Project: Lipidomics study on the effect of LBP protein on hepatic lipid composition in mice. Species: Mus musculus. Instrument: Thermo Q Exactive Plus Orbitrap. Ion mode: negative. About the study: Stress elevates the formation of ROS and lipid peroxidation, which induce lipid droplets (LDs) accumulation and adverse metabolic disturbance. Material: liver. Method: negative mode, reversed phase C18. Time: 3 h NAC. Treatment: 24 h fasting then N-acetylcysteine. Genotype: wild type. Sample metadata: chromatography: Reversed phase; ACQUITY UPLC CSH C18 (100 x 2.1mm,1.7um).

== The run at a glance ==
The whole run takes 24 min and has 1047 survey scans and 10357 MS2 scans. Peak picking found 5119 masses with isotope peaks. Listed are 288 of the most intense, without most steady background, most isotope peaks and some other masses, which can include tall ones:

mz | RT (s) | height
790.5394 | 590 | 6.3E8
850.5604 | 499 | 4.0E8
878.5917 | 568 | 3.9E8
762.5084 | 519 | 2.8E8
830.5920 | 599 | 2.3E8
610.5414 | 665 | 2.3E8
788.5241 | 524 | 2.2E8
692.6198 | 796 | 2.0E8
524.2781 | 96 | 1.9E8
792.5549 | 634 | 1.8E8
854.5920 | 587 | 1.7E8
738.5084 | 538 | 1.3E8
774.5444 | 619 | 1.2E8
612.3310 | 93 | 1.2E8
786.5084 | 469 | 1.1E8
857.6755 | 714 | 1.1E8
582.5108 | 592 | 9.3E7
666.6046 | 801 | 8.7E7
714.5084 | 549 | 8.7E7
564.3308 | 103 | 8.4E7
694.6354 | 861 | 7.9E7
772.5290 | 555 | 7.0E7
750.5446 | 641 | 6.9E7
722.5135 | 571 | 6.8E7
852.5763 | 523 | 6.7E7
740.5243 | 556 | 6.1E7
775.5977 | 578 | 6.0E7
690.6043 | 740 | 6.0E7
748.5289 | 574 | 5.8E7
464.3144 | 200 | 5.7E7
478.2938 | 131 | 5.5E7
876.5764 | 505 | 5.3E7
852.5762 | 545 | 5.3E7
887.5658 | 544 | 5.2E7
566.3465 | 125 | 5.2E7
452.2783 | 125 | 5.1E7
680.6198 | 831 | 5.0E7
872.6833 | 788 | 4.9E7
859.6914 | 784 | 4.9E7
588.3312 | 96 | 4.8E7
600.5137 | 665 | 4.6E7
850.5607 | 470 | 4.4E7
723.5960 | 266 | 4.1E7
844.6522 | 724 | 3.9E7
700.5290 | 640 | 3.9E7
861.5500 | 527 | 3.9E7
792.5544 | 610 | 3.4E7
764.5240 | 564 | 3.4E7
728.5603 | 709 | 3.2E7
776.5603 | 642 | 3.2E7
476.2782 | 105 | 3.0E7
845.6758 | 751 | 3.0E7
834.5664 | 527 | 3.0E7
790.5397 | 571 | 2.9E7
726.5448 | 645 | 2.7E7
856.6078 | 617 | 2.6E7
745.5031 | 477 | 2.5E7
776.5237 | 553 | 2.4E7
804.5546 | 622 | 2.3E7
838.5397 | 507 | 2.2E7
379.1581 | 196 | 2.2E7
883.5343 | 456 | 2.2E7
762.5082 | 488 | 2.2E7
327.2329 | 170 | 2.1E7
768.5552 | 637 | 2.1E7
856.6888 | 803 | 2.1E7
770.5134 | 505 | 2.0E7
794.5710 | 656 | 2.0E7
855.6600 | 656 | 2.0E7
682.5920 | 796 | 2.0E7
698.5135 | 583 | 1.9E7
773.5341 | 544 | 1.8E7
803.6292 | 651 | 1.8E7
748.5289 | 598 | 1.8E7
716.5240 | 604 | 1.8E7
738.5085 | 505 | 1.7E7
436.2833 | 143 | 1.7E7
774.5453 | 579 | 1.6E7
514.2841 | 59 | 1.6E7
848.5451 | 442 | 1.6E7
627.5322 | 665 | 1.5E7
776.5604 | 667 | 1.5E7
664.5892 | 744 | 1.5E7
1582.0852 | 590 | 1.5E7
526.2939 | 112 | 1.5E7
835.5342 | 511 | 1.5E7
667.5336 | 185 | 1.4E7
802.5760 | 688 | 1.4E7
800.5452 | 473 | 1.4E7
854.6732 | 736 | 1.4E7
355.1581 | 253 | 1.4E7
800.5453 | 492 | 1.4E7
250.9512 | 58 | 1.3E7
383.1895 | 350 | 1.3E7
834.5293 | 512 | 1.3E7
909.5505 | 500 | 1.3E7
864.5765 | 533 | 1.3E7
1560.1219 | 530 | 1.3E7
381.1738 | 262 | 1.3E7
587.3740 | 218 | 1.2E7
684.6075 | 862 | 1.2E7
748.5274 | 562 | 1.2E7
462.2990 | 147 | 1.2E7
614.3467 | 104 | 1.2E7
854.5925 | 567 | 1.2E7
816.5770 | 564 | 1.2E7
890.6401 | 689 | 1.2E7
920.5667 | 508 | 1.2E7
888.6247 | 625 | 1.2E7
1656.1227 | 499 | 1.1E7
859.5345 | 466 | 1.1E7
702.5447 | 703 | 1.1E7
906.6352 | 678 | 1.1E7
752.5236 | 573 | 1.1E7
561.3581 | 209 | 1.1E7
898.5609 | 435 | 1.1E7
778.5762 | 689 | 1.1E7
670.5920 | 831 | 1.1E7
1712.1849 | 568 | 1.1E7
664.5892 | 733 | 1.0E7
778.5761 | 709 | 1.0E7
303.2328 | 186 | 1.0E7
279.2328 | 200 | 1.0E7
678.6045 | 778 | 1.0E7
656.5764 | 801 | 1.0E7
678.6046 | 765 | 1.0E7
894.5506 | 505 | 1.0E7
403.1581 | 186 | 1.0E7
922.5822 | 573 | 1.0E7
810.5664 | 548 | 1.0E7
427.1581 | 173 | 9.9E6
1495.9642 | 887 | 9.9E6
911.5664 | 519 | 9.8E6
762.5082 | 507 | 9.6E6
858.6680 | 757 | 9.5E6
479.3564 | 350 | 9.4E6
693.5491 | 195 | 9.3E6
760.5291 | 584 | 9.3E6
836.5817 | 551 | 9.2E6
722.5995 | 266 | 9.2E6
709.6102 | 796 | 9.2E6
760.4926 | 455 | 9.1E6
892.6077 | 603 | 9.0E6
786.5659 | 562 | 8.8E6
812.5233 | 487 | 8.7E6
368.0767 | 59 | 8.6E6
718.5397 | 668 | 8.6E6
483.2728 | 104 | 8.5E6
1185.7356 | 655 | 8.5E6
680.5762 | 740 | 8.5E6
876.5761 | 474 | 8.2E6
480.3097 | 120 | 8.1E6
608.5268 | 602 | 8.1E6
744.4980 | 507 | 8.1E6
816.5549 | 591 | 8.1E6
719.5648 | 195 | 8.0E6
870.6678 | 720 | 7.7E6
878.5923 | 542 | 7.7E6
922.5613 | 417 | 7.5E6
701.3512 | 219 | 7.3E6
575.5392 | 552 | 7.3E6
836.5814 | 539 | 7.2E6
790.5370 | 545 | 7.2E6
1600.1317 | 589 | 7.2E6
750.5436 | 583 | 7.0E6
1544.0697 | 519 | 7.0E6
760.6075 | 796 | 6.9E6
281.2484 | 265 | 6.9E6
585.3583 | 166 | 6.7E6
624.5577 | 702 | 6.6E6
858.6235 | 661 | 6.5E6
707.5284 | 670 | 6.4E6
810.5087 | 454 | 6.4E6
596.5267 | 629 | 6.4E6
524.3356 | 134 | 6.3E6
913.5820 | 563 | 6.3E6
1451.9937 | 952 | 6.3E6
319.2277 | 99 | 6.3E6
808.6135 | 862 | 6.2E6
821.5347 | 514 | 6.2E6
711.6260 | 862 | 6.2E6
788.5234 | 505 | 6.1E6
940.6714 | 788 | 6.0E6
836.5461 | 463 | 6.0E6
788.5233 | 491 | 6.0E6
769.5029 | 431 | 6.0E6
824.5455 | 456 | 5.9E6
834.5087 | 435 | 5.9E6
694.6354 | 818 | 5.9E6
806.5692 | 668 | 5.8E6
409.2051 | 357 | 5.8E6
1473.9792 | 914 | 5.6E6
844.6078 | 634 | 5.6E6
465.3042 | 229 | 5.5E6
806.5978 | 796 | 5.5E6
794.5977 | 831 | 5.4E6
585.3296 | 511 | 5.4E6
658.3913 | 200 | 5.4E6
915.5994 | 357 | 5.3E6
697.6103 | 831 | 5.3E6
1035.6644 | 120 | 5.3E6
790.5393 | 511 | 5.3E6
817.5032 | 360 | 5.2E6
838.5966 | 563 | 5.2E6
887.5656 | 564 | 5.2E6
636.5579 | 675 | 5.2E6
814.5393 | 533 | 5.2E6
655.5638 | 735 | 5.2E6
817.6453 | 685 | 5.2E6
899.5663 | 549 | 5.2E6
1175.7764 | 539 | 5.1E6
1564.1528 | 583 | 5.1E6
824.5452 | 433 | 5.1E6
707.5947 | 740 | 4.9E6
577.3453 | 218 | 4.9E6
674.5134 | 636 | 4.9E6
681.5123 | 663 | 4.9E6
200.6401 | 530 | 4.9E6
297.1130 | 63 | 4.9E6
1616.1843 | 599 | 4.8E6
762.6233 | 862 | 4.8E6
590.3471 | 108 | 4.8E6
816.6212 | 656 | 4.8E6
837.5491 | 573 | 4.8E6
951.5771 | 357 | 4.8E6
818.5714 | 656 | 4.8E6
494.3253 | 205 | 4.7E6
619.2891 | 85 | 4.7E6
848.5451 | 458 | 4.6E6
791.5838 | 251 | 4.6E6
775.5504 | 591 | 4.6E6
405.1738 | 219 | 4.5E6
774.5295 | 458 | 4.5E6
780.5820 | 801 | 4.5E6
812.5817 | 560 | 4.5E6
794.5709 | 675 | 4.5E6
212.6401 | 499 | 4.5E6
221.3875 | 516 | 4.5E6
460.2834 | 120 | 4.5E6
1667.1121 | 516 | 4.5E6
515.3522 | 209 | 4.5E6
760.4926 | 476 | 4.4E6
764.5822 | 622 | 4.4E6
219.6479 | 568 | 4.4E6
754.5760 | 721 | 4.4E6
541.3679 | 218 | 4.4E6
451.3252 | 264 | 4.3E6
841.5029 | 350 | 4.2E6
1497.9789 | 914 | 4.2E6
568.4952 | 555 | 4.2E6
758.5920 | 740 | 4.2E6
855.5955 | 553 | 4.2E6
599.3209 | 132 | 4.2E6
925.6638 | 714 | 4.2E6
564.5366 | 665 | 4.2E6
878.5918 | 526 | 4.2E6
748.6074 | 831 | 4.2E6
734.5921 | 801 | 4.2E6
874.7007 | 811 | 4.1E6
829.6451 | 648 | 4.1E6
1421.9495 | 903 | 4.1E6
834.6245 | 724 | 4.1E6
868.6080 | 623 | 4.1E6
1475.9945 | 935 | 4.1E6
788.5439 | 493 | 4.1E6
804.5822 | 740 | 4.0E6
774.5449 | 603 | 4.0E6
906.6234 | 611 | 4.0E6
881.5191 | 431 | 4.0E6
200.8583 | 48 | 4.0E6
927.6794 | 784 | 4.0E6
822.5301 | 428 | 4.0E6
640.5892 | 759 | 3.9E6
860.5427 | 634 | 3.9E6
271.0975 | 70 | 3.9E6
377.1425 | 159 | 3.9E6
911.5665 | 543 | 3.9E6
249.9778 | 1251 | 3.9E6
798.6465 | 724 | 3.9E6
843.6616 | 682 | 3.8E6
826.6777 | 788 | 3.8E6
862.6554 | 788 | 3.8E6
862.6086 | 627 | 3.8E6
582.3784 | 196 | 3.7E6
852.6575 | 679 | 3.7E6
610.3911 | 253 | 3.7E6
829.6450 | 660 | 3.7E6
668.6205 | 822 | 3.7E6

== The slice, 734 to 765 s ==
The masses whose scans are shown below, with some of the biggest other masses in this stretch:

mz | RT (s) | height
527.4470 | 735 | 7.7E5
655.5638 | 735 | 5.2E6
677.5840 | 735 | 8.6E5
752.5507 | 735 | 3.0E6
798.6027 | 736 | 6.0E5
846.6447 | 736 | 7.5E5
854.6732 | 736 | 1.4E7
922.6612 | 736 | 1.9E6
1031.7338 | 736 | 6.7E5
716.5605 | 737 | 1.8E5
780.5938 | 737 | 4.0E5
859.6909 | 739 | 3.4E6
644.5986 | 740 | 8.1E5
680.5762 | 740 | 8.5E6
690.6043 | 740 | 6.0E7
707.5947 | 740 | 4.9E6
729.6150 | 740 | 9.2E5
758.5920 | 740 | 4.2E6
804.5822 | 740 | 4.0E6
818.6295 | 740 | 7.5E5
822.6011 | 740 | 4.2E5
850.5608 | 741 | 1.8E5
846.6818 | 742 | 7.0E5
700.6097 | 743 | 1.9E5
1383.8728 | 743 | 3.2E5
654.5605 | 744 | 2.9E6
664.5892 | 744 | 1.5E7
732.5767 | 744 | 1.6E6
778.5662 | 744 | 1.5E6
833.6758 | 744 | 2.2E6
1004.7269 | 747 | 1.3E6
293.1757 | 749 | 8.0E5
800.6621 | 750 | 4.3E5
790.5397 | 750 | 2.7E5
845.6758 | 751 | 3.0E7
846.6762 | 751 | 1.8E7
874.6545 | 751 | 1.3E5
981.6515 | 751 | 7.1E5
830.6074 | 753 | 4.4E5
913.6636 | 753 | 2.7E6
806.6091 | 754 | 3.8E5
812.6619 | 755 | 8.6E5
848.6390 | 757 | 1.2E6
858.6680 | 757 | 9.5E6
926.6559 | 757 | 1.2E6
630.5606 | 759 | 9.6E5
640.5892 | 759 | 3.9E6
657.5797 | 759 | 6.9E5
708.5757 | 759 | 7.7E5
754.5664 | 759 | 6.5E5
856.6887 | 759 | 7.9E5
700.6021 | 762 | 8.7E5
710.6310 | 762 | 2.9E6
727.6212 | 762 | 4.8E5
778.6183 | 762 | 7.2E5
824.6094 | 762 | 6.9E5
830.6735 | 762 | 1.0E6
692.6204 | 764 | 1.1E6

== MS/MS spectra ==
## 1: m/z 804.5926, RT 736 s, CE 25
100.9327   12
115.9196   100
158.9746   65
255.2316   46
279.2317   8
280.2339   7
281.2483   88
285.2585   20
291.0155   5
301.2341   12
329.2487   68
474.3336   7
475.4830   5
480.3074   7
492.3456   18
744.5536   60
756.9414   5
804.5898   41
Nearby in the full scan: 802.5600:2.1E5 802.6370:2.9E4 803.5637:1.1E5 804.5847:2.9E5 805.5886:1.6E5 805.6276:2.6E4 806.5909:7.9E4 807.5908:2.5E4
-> Ion formula probably C47H83NO7P-. This scan alone may not settle the call.

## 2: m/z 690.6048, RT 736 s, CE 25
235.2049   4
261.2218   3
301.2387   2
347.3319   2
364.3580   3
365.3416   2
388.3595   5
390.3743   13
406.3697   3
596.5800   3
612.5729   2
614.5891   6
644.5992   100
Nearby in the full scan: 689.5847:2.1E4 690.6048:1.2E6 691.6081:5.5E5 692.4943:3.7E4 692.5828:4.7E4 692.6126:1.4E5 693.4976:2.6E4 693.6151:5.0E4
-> Ion formula C43H80NO5-; adduct and structure open.
Peak formulas, by exact mass:
- 644.5992 C42H78NO3-
- 614.5891 C41H76NO2-
- 390.3743 C26H48NO-

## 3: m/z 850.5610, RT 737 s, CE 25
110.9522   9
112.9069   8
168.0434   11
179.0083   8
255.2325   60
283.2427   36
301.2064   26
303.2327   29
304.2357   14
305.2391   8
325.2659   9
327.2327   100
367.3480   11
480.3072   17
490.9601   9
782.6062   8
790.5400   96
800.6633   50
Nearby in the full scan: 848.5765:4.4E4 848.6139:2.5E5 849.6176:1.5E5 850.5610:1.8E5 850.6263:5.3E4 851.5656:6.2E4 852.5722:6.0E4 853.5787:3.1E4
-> The fragments point to phosphatidylcholine: PC 16:0_22:6, C46H80NO8P, [M+HCOO]-.
Peak formulas, by exact mass:
- 790.5400 C45H77NO8P-
- 327.2327 C22H31O2-
- 303.2327 C20H31O2-
- 283.2427 C21H31-
- 255.2325 C16H31O2-
- 168.0434 C4H11NO4P-

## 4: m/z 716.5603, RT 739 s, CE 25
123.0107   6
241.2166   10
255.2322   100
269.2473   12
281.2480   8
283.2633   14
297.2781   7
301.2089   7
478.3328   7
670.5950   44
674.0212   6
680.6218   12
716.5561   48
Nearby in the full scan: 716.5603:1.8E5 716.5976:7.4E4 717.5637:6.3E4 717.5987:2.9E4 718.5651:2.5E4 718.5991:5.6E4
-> Ion formula probably C40H79NO7P-.
Peak formulas, by exact mass:
- 716.5561 C40H79NO7P- (precursor)
- 283.2633 C18H35O2-
- 281.2480 C18H33O2-
- 255.2322 C16H31O2-
- 241.2166 C15H29O2-

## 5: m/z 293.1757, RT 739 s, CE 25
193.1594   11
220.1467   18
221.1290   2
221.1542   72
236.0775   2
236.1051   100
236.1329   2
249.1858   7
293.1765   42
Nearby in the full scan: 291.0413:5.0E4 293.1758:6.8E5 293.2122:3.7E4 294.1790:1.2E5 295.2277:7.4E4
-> Ion formula C17H25O4-; adduct and structure open.
Peak formulas, by exact mass:
- 293.1765 C17H25O4- (precursor)
- 249.1858 C16H25O2-
- 236.1051 C13H16O4-•
- 221.1542 C14H21O2-
- 220.1467 C14H20O2-•
- 193.1594 C13H21O-

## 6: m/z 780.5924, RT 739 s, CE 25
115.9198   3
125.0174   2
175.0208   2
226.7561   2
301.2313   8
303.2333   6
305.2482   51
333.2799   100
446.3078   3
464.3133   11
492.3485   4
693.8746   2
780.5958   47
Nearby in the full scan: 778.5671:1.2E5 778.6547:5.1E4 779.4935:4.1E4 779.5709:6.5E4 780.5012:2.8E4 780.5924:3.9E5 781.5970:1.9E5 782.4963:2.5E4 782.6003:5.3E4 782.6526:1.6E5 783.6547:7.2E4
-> Likely formula C45H84NO7P ([M-H]-, ion C45H83NO7P-). Likely class: Glycerophospholipids.
Peak formulas, by exact mass:
- 780.5958 C45H83NO7P- (precursor)
- 464.3133 C23H47NO6P-
- 333.2799 C22H37O2-
- 305.2482 C20H33O2-
- 303.2333 C20H31O2-

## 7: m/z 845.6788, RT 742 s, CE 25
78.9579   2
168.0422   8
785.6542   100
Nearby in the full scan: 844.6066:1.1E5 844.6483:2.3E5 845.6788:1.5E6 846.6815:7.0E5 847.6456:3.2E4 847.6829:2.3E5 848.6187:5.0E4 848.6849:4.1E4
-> SM 41:1;O2, C46H93N2O6P, [M+HCOO]-; sphingomyelin by its class-specific fragments.
Peak formulas, by exact mass:
- 785.6542 C45H90N2O6P-
- 168.0422 C4H11NO4P-

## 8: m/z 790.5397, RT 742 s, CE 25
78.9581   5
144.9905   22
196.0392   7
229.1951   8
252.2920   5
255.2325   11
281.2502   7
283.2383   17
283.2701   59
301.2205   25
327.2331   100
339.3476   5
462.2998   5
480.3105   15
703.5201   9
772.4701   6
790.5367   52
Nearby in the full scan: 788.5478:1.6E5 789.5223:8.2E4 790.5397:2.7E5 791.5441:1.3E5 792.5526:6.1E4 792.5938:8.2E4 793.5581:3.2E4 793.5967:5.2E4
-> Likely formula C45H78NO8P ([M-H]-, ion C45H77NO8P-). Likely class: Glycerophospholipids.
Peak formulas, by exact mass:
- 790.5367 C45H77NO8P- (precursor)
- 462.2998 C23H45NO6P-
- 327.2331 C22H31O2-
- 255.2325 C16H31O2-
- 229.1951 C17H25-
- 144.9905 CH6O6P-
- 78.9581 O3P-

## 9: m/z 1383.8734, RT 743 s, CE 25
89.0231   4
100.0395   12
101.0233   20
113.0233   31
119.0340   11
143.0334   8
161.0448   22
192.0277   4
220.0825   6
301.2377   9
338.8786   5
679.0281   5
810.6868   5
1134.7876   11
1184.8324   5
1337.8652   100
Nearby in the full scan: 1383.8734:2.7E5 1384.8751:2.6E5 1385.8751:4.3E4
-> Ion formula probably C69H127N2O25-. This spectrum alone may not be enough to confirm it.
Peak formulas, by exact mass:
- 1337.8652 C68H125N2O23-
- 1134.7876 C60H112NO18-
- 301.2377 C17H33O4-
- 220.0825 C8H14NO6-
- 161.0448 C6H9O5-
- 119.0340 C4H7O4-
- 113.0233 C5H5O3-
- 100.0395 C4H6NO2-

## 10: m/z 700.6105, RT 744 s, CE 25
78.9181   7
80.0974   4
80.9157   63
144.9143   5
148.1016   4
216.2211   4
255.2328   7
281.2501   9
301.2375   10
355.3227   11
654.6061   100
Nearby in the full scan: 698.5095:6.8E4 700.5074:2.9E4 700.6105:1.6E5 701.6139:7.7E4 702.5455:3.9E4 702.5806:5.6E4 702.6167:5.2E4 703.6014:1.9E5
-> Ion formula C41H82NO7-; adduct and structure open. This scan alone may not settle the call.

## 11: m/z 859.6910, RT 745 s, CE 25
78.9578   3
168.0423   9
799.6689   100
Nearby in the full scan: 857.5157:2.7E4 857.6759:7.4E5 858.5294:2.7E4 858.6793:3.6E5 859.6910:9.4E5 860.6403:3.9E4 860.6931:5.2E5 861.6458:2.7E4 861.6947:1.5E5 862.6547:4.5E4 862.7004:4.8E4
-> SM 42:1;O2, C47H95N2O6P, [M+HCOO]-; sphingomyelin by its class-specific fragments.
Peak formulas, by exact mass:
- 799.6689 C46H92N2O6P-
- 168.0423 C4H11NO4P-

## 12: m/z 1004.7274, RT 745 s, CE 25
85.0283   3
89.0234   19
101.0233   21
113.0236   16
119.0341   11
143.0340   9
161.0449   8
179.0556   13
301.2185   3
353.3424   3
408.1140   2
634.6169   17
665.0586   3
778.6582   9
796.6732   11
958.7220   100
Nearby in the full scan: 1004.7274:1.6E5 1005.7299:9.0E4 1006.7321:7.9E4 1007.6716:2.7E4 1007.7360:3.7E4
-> Ion formula C54H102NO15-; adduct and structure open.

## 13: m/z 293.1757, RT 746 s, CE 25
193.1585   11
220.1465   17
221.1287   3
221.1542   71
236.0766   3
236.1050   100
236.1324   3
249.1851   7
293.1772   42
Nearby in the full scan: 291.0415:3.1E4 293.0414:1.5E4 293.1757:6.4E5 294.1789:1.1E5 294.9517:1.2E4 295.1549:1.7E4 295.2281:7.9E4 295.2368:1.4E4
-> Ion formula C17H25O4-; adduct and structure open.
Peak formulas, by exact mass:
- 293.1772 C17H25O4- (precursor)
- 249.1851 C16H25O2-
- 236.1050 C13H16O4-•
- 221.1542 C14H21O2-
- 220.1465 C14H20O2-•

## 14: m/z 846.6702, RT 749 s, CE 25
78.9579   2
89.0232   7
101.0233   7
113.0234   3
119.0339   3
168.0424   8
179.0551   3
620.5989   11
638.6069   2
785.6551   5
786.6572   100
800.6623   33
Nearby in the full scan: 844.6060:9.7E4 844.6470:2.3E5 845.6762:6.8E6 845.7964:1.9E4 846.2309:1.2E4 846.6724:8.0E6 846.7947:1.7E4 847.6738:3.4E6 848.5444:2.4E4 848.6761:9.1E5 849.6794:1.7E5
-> Ion formula C47H92NO11-; adduct and structure open. This scan alone may not settle the call.
Peak formulas, by exact mass:
- 800.6623 C46H90NO9-
- 620.5989 C40H78NO3-
- 101.0233 C4H5O3-

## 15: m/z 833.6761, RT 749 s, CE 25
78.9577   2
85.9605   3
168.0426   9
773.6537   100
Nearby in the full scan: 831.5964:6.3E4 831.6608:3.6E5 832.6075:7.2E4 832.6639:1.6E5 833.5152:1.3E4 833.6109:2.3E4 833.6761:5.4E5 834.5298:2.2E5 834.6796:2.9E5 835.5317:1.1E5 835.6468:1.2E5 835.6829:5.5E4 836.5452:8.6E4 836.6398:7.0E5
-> Fragments are those of a sphingomyelin. Mass fits SM 40:0;O2, C45H93N2O6P, as [M+HCOO]-.
Peak formulas, by exact mass:
- 773.6537 C44H90N2O6P-
- 168.0426 C4H11NO4P-

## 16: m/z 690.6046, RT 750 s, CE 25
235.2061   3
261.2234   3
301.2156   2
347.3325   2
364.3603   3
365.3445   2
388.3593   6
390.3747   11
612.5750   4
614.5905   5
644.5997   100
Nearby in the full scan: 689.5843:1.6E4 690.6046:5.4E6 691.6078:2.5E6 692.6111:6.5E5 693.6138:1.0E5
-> Ion formula C43H80NO5-; adduct and structure open.
Peak formulas, by exact mass:
- 644.5997 C42H78NO3-
- 390.3747 C26H48NO-

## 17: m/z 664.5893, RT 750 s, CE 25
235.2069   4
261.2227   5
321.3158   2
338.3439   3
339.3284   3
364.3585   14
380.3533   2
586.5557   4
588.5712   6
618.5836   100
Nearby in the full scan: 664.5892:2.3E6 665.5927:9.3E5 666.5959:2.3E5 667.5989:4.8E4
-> Ion formula C41H78NO5-; adduct and structure open. Likely class: Fatty Acyls.
Peak formulas, by exact mass:
- 618.5836 C40H76NO3-
- 588.5712 C39H74NO2-
- 586.5557 C39H72NO2-
- 364.3585 C24H46NO-
- 261.2227 C18H29O-

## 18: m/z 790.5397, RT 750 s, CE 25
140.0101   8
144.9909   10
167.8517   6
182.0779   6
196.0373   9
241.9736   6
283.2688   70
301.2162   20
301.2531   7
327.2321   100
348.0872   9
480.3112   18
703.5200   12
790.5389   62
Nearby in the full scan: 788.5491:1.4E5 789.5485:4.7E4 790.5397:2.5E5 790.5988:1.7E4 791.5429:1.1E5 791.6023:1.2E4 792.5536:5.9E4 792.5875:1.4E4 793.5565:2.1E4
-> Likely formula C45H78NO8P ([M-H]-, ion C45H77NO8P-).
Peak formulas, by exact mass:
- 790.5389 C45H77NO8P- (precursor)
- 480.3112 C30H42NO4-
- 327.2321 C22H31O2-
- 301.2531 C21H33O-
- 301.2162 C20H29O2-
- 196.0373 C5H11NO5P-
- 144.9909 CH6O6P-

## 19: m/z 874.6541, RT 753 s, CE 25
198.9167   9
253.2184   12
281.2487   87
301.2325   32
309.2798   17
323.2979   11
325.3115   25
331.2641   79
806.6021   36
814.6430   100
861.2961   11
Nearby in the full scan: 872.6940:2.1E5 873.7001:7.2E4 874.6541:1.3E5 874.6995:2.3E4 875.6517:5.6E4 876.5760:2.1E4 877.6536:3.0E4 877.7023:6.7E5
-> Ion formula probably C48H93NO10P-.
Peak formulas, by exact mass:
- 331.2641 C22H35O2-
- 325.3115 C21H41O2-
- 309.2798 C20H37O2-
- 281.2487 C18H33O2-

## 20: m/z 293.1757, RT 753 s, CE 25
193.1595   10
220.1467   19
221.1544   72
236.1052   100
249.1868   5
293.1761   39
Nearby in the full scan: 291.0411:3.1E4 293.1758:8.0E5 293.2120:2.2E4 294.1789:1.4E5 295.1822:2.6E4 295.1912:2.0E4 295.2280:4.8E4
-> Level 4: C17H25O4-.
Peak formulas, by exact mass:
- 293.1761 C17H25O4- (precursor)
- 236.1052 C13H16O4-•
- 221.1544 C14H21O2-
- 220.1467 C14H20O2-•
- 193.1595 C13H21O-

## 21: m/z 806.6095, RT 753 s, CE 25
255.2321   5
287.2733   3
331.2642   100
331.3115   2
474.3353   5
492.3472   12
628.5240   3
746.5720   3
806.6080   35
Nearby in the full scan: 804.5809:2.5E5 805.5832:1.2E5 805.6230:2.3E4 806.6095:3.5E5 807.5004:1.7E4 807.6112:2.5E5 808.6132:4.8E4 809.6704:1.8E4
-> Tentatively the lipid PE O-42:5 (C47H86NO7P, [M-H]-).
Peak formulas, by exact mass:
- 806.6080 C47H85NO7P- (precursor)
- 474.3353 C25H49NO5P-
- 331.2642 C22H35O2-
- 255.2321 C16H31O2-

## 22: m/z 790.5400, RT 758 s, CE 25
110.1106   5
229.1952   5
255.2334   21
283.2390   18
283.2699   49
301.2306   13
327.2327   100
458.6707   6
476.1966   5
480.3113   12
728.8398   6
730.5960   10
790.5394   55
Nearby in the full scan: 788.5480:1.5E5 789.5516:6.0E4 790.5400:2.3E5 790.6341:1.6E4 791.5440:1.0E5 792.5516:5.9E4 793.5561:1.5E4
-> Likely formula C45H78NO8P ([M-H]-, ion C45H77NO8P-).
Peak formulas, by exact mass:
- 790.5394 C45H77NO8P- (precursor)
- 480.3113 C30H42NO4-
- 327.2327 C22H31O2-
- 255.2334 C16H31O2-
- 229.1952 C17H25-

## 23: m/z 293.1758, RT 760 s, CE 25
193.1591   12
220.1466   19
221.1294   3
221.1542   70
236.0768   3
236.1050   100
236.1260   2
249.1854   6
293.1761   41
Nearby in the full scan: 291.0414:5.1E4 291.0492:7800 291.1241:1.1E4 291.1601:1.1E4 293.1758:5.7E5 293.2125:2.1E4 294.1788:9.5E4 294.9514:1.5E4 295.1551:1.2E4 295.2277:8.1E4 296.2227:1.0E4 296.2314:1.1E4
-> Ion formula C17H25O4-; adduct and structure open.
Peak formulas, by exact mass:
- 293.1761 C17H25O4- (precursor)
- 249.1854 C16H25O2-
- 236.1050 C13H16O4-•
- 221.1542 C14H21O2-
- 220.1466 C14H20O2-•
- 193.1591 C13H21O-

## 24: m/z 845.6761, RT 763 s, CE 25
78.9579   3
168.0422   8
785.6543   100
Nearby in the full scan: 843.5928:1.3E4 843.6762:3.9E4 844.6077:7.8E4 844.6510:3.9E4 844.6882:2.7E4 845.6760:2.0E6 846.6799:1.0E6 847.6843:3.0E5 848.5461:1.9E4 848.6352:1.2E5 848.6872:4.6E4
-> Likely formula C46H93N2O6P ([M+HCOO]-, ion C47H94N2O8P-). Likely class: Sphingolipids.
Peak formulas, by exact mass:
- 785.6543 C45H90N2O6P-
- 168.0422 C4H11NO4P-

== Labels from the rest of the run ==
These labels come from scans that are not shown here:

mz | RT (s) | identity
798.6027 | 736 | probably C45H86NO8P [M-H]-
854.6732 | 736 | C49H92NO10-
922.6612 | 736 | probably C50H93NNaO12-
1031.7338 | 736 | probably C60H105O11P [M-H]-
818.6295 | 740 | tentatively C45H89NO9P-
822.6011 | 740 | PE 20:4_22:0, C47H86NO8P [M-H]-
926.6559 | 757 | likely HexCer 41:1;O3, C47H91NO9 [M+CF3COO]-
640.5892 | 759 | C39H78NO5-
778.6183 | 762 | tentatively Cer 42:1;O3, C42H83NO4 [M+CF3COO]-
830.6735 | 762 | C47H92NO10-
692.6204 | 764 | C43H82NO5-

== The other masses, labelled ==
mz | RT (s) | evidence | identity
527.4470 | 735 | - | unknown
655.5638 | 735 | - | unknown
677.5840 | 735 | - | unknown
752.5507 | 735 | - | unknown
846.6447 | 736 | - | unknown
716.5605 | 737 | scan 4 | tentatively C40H79NO7P-
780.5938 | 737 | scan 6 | probably C45H84NO7P [M-H]-
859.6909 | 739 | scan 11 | SM 42:1;O2, C47H95N2O6P [M+HCOO]-
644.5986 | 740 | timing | probably [M-H]- of the molecule that gives 690.6043 (C42H79NO3)
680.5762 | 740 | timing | probably [M+Cl]- of the molecule that gives 690.6043 (C42H79NO3)
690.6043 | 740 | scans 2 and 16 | C43H80NO5-, which with 644.5986, 680.5762, 707.5947 and 758.5920 fits [M+HCOO]- of C42H79NO3
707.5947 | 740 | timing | probably [M+NO3]- of the molecule that gives 690.6043 (C42H79NO3)
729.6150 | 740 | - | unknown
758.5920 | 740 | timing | probably [M+HCOO+HCOONa]- of the molecule that gives 690.6043 (C42H79NO3)
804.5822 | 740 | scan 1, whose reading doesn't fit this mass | unknown
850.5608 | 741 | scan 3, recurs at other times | PC 16:0_22:6, C46H80NO8P [M+HCOO]- (perhaps background, or a peak's tail)
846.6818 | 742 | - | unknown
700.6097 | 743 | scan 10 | probably C41H82NO7-
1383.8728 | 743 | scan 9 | tentatively C69H127N2O25-
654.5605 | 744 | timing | probably [M+Cl]- of the molecule that gives 664.5892 (C40H77NO3)
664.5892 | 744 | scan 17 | C41H78NO5-, which with 654.5605 and 732.5767 fits [M+HCOO]- of C40H77NO3
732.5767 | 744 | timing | probably [M+HCOO+HCOONa]- of the molecule that gives 664.5892 (C40H77NO3)
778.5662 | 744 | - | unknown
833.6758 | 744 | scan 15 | SM 40:0;O2, C45H93N2O6P [M+HCOO]-
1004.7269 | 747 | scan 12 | probably C54H102NO15-
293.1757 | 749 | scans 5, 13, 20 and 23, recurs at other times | C17H25O4- (perhaps background, or a peak's tail)
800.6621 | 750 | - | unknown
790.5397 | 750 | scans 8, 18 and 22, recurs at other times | probably C45H78NO8P [M-H]- (perhaps background, or a peak's tail)
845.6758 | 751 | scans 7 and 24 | SM 41:1;O2, C46H93N2O6P [M+HCOO]-
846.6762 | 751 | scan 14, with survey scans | probably an isotope peak of 845.6758, and not the ion that its scan alone suggests
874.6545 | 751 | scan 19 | tentatively C48H93NO10P-
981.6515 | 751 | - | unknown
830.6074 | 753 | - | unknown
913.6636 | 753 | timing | probably [M+HCOO+HCOONa]- of the molecule that gives 845.6758 (SM 41:1;O2)
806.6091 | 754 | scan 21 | tentatively PE O-42:5, C47H86NO7P [M-H]-
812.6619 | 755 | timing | probably [M-H]- of the molecule that gives 926.6559 (likely HexCer 41:1;O3)
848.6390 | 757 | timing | probably [M+Cl]- of the molecule that gives 926.6559 (likely HexCer 41:1;O3)
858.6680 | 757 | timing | probably [M+HCOO]- of the molecule that gives 926.6559 (likely HexCer 41:1;O3)
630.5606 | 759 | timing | probably [M+Cl]- of the molecule that gives 640.5892 (C38H77NO3)
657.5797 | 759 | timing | probably [M+NO3]- of the molecule that gives 640.5892 (C38H77NO3)
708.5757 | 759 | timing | probably [M+HCOO+HCOONa]- of the molecule that gives 640.5892 (C38H77NO3)
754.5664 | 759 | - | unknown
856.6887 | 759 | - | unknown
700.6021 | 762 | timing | probably [M+Cl]- of the molecule that gives 778.6183 (tentatively Cer 42:1;O3)
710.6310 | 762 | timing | probably [M+HCOO]- of the molecule that gives 778.6183 (tentatively Cer 42:1;O3)
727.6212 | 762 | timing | probably [M+NO3]- of the molecule that gives 778.6183 (tentatively Cer 42:1;O3)
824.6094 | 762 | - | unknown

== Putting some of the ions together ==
- At 740 s, 5 masses probably come from one molecule, C42H79NO3: 690.6043 [M+HCOO]-, 644.5986 [M-H]-, 680.5762 [M+Cl]-, 707.5947 [M+NO3]- and 758.5920 [M+HCOO+HCOONa]-.
- At 744 s, 3 masses probably come from one molecule, C40H77NO3: 664.5892 [M+HCOO]-, 654.5605 [M+Cl]- and 732.5767 [M+HCOO+HCOONa]-.
- At 751 s, 2 masses probably come from one molecule, SM 41:1;O2 (C46H93N2O6P): 845.6758 [M+HCOO]- and 913.6636 [M+HCOO+HCOONa]-.
- At 757 s, 4 masses probably come from one molecule, likely HexCer 41:1;O3 (C47H91NO9): 926.6559 [M+CF3COO]-, 812.6619 [M-H]-, 858.6680 [M+HCOO]- and 848.6390 [M+Cl]-.
- At 759 s, 4 masses probably come from one molecule, C38H77NO3: 640.5892 [M+HCOO]-, 630.5606 [M+Cl]-, 657.5797 [M+NO3]- and 708.5757 [M+HCOO+HCOONa]-.
- At 762 s, 4 masses probably come from one molecule, tentatively Cer 42:1;O3 (C42H83NO4): 778.6183 [M+CF3COO]-, 710.6310 [M+HCOO]-, 700.6021 [M+Cl]- and 727.6212 [M+NO3]-.